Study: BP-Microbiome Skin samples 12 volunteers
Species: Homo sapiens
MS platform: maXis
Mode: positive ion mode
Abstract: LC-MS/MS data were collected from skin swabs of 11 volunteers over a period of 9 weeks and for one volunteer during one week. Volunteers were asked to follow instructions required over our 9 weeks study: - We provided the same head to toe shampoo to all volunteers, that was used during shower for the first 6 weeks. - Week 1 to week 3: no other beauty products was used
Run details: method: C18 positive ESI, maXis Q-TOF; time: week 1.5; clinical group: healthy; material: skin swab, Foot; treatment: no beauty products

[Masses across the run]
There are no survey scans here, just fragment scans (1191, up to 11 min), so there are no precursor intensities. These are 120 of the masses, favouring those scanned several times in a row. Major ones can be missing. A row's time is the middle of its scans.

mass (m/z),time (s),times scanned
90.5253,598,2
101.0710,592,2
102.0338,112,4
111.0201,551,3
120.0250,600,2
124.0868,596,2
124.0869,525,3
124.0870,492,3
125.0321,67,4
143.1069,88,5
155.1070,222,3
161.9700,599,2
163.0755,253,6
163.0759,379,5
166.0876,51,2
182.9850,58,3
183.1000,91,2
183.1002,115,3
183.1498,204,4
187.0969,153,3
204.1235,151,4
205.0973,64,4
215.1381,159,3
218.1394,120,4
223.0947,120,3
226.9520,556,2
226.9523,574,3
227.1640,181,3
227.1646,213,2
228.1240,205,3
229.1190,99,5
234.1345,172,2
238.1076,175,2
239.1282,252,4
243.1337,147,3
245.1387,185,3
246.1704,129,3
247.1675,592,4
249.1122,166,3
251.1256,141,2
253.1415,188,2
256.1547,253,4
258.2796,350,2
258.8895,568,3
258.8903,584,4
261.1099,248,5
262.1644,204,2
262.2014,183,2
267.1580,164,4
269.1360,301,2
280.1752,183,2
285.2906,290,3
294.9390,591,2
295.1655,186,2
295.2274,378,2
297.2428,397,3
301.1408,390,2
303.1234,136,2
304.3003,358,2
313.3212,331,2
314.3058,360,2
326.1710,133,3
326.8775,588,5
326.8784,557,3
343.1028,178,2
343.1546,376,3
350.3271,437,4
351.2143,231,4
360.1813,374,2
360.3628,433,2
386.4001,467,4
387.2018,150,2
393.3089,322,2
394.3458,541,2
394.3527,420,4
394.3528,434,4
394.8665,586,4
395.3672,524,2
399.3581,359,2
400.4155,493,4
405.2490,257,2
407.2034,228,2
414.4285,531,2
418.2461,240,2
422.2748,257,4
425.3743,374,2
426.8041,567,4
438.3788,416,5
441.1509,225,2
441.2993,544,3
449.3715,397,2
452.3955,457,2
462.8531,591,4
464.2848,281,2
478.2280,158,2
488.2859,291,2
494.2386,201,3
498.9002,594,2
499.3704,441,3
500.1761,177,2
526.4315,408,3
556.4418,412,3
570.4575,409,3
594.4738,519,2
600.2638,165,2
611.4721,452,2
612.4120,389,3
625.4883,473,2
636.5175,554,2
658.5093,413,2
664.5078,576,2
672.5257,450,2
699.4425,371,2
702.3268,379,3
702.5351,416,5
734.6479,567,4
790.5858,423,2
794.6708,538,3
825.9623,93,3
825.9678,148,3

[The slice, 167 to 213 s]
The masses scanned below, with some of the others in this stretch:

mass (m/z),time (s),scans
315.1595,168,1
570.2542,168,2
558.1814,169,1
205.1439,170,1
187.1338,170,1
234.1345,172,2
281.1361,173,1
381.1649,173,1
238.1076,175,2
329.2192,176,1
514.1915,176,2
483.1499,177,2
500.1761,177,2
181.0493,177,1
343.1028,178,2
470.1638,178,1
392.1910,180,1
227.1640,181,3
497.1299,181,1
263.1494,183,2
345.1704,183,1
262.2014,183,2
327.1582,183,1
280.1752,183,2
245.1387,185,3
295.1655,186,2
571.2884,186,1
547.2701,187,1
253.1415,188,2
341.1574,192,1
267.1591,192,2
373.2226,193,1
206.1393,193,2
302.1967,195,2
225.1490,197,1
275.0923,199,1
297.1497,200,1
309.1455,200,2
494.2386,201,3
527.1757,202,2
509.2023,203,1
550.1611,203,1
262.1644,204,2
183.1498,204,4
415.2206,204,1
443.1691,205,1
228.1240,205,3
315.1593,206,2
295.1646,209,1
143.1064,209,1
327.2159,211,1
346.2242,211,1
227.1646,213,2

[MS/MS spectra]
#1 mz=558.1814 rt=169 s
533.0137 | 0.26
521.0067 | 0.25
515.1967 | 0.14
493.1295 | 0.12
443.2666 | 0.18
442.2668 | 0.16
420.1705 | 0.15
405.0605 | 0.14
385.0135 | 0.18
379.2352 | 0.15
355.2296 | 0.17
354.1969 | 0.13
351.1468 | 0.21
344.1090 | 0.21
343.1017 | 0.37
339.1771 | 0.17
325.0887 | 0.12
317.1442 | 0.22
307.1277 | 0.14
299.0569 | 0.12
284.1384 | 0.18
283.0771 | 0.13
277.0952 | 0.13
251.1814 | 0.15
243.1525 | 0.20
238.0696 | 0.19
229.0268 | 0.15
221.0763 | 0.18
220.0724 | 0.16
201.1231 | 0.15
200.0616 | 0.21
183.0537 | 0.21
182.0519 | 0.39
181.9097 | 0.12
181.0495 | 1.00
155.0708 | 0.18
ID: Ion formula probably C24H32NO14+. (p = 0.58).
Peak formulas, by exact mass: 155.0708 C8H11O3+; 181.0495 C9H9O4+; 238.0696 C11H12NO5+; 251.1814 C19H23+; 283.0771 C20H11O2+; 317.1442 C11H25O10+; 325.0887 C15H17O8+; 339.1771 C18H27O6+; 343.1017 C15H19O9+; 493.1295 C23H25O12+

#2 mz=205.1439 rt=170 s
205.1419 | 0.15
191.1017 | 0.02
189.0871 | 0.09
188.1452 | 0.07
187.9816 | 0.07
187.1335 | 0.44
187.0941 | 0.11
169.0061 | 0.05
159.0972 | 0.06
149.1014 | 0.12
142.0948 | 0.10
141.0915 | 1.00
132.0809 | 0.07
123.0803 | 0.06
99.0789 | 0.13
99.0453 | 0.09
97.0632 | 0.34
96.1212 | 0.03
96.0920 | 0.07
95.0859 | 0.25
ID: Ion C10H21O4+, likely [M+H]+ of C10H20O4; structure open. A better scan would help confirm this. (p = 0.91).
Peak formulas, by exact mass: 95.0859 C7H11+; 99.0453 C5H7O2+; 99.0789 C6H11O+; 123.0803 C8H11O+; 141.0915 C8H13O2+; 187.1335 C10H19O3+ loss of H2O; 205.1419 C10H21O4+ (precursor)

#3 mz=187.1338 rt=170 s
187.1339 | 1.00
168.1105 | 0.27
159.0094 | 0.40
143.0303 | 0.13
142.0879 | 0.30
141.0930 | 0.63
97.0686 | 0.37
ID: Ion formula probably C10H19O3+. This ion alone may not settle the call. Some main peaks are unassigned, so the spectrum may be mixed.

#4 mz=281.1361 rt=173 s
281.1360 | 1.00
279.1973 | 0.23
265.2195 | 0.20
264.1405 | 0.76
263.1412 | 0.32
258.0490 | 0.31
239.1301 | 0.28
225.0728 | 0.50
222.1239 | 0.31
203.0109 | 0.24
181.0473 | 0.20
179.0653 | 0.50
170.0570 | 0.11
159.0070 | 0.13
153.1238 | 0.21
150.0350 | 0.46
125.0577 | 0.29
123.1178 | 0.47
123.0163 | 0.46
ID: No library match. No formula scored well. Neutral losses: C4H8 to 225.0728. Low-mass fragments fit 123.1178 C9H15+.

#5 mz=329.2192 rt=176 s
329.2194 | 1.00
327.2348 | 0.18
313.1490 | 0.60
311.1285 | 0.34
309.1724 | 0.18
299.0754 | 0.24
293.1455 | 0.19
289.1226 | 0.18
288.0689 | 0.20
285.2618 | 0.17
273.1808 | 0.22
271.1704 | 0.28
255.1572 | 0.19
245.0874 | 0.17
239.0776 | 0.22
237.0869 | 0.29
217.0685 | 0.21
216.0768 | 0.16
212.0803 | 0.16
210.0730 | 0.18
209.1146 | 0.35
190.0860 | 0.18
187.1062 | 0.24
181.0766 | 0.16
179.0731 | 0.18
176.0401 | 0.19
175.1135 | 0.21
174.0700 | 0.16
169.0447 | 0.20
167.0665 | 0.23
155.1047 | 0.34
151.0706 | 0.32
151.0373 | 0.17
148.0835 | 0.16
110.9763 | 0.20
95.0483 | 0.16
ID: Ion formula probably C15H29N4O4+. The call may need more than this one scan. Some main peaks are unassigned, so the spectrum may be mixed.

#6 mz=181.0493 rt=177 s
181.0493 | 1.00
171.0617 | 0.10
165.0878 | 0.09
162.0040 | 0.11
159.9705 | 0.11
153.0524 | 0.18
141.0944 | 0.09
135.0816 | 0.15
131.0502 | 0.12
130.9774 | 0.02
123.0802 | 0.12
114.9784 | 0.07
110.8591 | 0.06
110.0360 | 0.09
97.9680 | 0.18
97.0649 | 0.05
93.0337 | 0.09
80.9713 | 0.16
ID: Ion formula probably C9H9O4+. A better scan would help confirm this.

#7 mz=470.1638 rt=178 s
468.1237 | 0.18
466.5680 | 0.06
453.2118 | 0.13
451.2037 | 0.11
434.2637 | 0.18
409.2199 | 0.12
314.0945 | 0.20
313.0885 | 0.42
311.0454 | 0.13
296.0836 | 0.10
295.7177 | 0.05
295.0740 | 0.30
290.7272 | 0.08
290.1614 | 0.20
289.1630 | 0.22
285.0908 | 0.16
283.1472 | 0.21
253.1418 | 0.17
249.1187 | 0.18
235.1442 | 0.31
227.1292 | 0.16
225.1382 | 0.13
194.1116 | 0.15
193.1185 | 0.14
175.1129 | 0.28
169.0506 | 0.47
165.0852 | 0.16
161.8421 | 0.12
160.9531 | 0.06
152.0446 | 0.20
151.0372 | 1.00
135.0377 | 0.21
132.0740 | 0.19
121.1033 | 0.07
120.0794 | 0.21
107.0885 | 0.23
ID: Ion formula probably C21H28NO11+. Some main peaks are unassigned, so the spectrum may be mixed.

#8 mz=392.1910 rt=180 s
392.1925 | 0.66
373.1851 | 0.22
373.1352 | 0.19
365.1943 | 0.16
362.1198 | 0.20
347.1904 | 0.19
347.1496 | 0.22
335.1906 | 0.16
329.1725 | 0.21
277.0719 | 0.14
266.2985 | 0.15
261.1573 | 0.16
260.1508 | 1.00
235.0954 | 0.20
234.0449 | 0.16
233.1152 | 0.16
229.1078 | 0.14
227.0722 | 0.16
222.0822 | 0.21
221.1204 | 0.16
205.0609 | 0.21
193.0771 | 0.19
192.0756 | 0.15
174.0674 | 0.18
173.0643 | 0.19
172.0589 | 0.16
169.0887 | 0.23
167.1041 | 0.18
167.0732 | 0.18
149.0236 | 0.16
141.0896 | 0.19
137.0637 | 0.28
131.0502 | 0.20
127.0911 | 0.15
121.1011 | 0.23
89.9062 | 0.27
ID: Ion formula probably C17H30NO9+. The call may need more than this one scan.

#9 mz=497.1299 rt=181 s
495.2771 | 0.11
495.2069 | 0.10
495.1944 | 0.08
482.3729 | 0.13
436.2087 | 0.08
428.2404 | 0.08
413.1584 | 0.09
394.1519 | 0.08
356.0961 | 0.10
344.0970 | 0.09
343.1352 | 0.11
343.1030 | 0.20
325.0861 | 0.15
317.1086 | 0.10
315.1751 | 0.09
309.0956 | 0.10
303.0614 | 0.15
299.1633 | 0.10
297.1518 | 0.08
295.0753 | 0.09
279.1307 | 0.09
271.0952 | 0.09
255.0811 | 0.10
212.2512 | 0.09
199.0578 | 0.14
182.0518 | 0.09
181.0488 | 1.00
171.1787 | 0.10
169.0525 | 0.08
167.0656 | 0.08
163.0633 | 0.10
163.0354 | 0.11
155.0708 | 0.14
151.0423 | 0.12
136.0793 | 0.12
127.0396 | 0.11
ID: Ion formula probably C22H25O13+. (p = 0.81).
Ranked candidates for C22H24O13 [M+H]+: COc1cc(C(=O)OCC2OC(Oc3ccc(O)c(C(=O)O)c3)C(O)C(O)C2O)cc(OC)c1O (0.08); COc1cc(C(=O)OCC2OC(Oc3cc(C(=O)O)ccc3O)C(O)C(O)C2O)cc(OC)c1O (0.04); not listed (0.88)
Peak formulas, by exact mass: 127.0396 C6H7O3+; 155.0708 C8H11O3+; 181.0488 C9H9O4+; 255.0811 C19H11O+; 271.0952 C16H15O4+; 309.0956 C15H17O7+; 343.1030 C15H19O9+

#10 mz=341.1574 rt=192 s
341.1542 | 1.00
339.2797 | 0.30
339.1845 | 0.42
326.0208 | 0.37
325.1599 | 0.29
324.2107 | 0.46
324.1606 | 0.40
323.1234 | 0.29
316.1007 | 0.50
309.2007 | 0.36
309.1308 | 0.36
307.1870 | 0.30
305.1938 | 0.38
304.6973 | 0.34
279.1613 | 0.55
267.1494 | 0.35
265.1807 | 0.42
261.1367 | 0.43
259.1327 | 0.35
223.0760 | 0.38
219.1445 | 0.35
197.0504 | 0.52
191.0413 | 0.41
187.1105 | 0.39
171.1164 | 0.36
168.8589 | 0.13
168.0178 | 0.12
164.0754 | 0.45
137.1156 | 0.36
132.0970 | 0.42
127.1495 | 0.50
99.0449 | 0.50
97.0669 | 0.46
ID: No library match. No formula scored well. Neutral losses: CH4O to 309.1308. Low-mass fragments fit 127.1495 C9H19+, 99.0449 C5H7O2+.

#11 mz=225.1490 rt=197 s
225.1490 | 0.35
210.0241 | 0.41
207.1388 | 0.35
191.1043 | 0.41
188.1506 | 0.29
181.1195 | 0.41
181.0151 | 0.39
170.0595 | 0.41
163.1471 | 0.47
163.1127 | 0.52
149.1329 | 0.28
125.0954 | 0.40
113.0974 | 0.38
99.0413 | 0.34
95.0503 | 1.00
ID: Ion formula probably C13H21O3+. (p = 0.56).
Peak formulas, by exact mass: 95.0503 C6H7O+; 113.0974 C7H13O+; 125.0954 C8H13O+; 149.1329 C11H17+ loss of C2H4O3; 163.1127 C11H15O+ loss of C2H6O2; 163.1471 C12H19+ loss of CH2O3; 207.1388 C13H19O2+ loss of H2O; 225.1490 C13H21O3+ (precursor)

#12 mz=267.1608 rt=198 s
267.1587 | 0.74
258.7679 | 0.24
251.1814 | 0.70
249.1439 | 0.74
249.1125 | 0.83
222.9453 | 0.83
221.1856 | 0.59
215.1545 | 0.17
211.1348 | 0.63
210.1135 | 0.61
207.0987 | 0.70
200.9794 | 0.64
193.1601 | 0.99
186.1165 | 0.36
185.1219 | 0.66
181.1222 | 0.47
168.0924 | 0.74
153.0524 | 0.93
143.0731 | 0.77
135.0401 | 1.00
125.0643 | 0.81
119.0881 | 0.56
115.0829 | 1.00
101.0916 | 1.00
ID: Ion formula probably C15H23O4+. A better scan would help confirm this. Some main peaks are unassigned, so the spectrum may be mixed.

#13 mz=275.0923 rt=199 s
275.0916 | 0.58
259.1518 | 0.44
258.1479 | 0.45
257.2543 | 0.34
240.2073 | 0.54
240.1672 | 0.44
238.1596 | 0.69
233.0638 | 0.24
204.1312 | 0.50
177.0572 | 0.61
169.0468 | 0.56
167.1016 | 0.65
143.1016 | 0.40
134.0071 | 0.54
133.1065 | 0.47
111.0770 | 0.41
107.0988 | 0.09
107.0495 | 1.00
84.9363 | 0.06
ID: Ion formula probably C15H15O5+. A better scan would help confirm this. Some main peaks are unassigned, so the spectrum may be mixed.

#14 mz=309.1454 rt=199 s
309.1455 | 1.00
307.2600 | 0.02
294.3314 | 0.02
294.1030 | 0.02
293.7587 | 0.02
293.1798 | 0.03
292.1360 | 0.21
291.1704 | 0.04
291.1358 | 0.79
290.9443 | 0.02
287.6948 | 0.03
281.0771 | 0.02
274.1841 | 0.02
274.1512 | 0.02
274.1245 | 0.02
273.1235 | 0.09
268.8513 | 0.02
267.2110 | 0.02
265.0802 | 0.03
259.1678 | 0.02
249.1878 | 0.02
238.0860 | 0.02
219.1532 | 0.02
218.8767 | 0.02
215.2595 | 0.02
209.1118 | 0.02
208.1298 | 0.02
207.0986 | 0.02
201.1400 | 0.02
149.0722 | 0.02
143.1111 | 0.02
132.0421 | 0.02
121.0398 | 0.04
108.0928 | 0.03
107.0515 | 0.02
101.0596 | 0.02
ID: Ion C15H21N2O5+, likely [M+H]+ of C15H20N2O5; structure open. (p = 0.78).
Peak formulas, by exact mass: 121.0398 C6H5N2O+; 273.1235 C15H17N2O3+ loss of 2 H2O; 291.1358 C15H19N2O4+ loss of H2O; 309.1455 C15H21N2O5+ (precursor)

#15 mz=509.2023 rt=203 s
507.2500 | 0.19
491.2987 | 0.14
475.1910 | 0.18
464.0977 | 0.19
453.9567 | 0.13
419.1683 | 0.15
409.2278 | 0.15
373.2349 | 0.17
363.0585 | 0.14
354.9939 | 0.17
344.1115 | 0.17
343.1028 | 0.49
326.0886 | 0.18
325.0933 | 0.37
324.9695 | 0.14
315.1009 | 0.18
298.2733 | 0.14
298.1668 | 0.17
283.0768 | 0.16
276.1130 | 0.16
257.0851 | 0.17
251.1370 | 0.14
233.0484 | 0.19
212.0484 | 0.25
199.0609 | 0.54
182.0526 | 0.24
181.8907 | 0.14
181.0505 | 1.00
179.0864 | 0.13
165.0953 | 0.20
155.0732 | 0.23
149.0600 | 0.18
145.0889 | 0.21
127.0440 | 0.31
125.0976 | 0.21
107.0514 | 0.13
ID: Ion formula probably C25H33O11+.

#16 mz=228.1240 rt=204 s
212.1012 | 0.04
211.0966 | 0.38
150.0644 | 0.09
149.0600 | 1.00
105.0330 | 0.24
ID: [M+NH4]+ of C11H14O4, probably 2-(2-Hydroxyethoxy)ethyl benzoate, O=C(OCCOCCO)c1ccccc1. (p = 0.81). Likely class: Benzene and substituted derivatives.
Ranked candidates for C11H14O4 [M+NH4]+: 2-(2-Hydroxyethoxy)ethyl benzoate, O=C(OCCOCCO)c1ccccc1 (0.81); not listed (0.19)
Peak formulas, by exact mass: 105.0330 C7H5O+ benzoyl; 149.0600 C9H9O2+ (*CCOC(=O)c1ccccc1); 211.0966 C11H15O4+ loss of NH3

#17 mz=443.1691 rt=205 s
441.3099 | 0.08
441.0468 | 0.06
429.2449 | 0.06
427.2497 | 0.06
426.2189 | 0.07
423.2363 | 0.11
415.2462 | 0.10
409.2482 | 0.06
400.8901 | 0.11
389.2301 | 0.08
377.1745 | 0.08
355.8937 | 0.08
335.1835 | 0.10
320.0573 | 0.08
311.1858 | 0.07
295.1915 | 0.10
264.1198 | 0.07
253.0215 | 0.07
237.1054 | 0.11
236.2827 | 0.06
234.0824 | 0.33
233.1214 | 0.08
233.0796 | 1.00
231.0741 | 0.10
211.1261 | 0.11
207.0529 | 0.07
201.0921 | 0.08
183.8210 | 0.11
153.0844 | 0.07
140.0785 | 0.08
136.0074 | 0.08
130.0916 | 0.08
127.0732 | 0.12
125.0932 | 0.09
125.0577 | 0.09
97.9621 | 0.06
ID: Elutes with scan 16, and together they fit one molecule, C11H14O4, as [M+NH4]+ there and [2M+Na]+ here. Tentatively 2-(2-Hydroxyethoxy)ethyl benzoate, O=C(OCCOCCO)c1ccccc1 (C11H14O4, [2M+Na]+). (p = 0.65). Likely class: Benzene and substituted derivatives. This ion alone may not settle the call.
Peak formulas, by exact mass: 125.0577 C5H10NaO2+; 125.0932 C6H14NaO+; 127.0732 C5H12NaO2+; 201.0921 C13H13O2+

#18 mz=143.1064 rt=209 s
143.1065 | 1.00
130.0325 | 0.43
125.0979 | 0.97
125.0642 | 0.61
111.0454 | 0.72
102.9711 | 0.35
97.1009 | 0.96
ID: The ion is C8H15O2+. A better scan would help confirm this.

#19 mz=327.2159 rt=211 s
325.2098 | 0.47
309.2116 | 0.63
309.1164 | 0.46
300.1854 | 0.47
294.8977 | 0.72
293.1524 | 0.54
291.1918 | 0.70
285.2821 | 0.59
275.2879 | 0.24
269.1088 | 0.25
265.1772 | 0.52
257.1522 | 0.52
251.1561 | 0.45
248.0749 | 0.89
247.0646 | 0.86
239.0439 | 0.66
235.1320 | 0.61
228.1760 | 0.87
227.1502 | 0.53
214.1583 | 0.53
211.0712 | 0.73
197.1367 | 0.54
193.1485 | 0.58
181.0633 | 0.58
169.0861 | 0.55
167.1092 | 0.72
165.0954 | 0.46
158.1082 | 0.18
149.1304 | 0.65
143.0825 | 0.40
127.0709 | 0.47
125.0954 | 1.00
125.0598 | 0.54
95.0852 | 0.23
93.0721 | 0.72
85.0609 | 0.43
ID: Ion formula probably C18H31O5+. The call may need more than this one scan. Some main peaks are unassigned, so the spectrum may be mixed.

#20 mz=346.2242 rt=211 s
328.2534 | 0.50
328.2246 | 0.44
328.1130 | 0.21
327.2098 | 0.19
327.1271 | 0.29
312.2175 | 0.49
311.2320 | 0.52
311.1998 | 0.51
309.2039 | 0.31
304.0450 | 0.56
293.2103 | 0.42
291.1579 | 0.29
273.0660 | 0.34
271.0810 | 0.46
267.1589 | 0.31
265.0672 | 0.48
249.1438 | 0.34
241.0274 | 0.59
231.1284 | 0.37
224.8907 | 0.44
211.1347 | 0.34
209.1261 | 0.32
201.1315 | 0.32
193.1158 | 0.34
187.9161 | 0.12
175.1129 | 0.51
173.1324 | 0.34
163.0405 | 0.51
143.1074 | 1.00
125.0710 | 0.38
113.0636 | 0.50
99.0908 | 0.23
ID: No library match. No formula scored well. Low-mass fragments fit 173.1324 C13H17+, 143.1074 C8H15O2+, 99.0908 C5H11N2+.

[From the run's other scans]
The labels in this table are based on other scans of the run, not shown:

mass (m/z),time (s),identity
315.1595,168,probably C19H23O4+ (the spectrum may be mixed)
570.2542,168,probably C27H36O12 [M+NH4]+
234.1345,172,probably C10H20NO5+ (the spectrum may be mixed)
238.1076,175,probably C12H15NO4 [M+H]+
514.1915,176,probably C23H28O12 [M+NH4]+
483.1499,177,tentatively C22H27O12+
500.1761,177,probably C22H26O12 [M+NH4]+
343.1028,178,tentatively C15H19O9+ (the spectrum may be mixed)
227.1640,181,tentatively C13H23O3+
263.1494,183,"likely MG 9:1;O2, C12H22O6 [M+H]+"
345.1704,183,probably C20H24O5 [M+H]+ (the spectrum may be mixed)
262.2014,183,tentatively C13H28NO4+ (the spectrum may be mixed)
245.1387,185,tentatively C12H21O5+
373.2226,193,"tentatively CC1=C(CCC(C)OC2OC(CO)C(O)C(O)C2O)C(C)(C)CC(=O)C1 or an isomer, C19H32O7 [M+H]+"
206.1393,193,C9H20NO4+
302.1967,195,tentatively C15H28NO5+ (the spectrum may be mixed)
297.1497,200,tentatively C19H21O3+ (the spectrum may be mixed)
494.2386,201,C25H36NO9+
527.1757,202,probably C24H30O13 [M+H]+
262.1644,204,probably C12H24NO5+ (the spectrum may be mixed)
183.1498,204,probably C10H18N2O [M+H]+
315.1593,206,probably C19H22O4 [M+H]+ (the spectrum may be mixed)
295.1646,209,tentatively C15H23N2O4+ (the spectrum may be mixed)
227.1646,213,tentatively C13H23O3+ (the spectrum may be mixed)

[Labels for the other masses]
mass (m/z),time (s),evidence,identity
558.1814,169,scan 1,tentatively C24H32NO14+
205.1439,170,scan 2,probably C10H20O4 [M+H]+
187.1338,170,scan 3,tentatively C10H19O3+ (the spectrum may be mixed)
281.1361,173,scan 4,not assigned
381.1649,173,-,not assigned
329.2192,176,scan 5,tentatively C15H29N4O4+ (the spectrum may be mixed)
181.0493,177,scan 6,tentatively C9H9O4+
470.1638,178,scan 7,tentatively C21H28NO11+ (the spectrum may be mixed)
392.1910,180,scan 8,tentatively C17H30NO9+
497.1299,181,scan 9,tentatively C22H25O13+
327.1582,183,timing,probably [M+H-H2O]+ of the molecule that gives 345.1704 (C20H24O5)
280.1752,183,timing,probably [M+NH4]+ of the molecule that gives 263.1494 (likely MG 9:1;O2)
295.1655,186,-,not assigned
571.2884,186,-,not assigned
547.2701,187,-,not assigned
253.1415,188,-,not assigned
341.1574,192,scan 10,not assigned
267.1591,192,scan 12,tentatively C15H23O4+ (the spectrum may be mixed)
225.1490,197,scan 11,tentatively C13H21O3+
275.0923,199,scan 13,tentatively C15H15O5+ (the spectrum may be mixed)
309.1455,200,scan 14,probably C15H20N2O5 [M+H]+
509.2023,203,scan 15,tentatively C25H33O11+
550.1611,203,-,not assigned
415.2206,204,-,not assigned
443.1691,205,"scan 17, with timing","probably [2M+Na]+ of the molecule that gives 228.1240 (likely 2-(2-Hydroxyethoxy)ethyl benzoate), usually a lab contaminant"
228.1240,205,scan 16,"likely 2-(2-Hydroxyethoxy)ethyl benzoate, C11H14O4 [M+NH4]+, usually a lab contaminant"
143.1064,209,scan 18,probably C8H15O2+
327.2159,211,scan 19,tentatively C18H31O5+ (the spectrum may be mixed)
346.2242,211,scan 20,not assigned

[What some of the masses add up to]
- At 183 s, 2 masses probably come from one molecule, likely MG 9:1;O2 (C12H22O6): 263.1494 [M+H]+ and 280.1752 [M+NH4]+.
- At 183 s, 2 masses probably come from one molecule, C20H24O5: 345.1704 [M+H]+ and 327.1582 [M+H-H2O]+.
- At 205 s, 2 masses probably come from one molecule, likely 2-(2-Hydroxyethoxy)ethyl benzoate (C11H14O4), usually a lab contaminant: 228.1240 [M+NH4]+ and 443.1691 [2M+Na]+.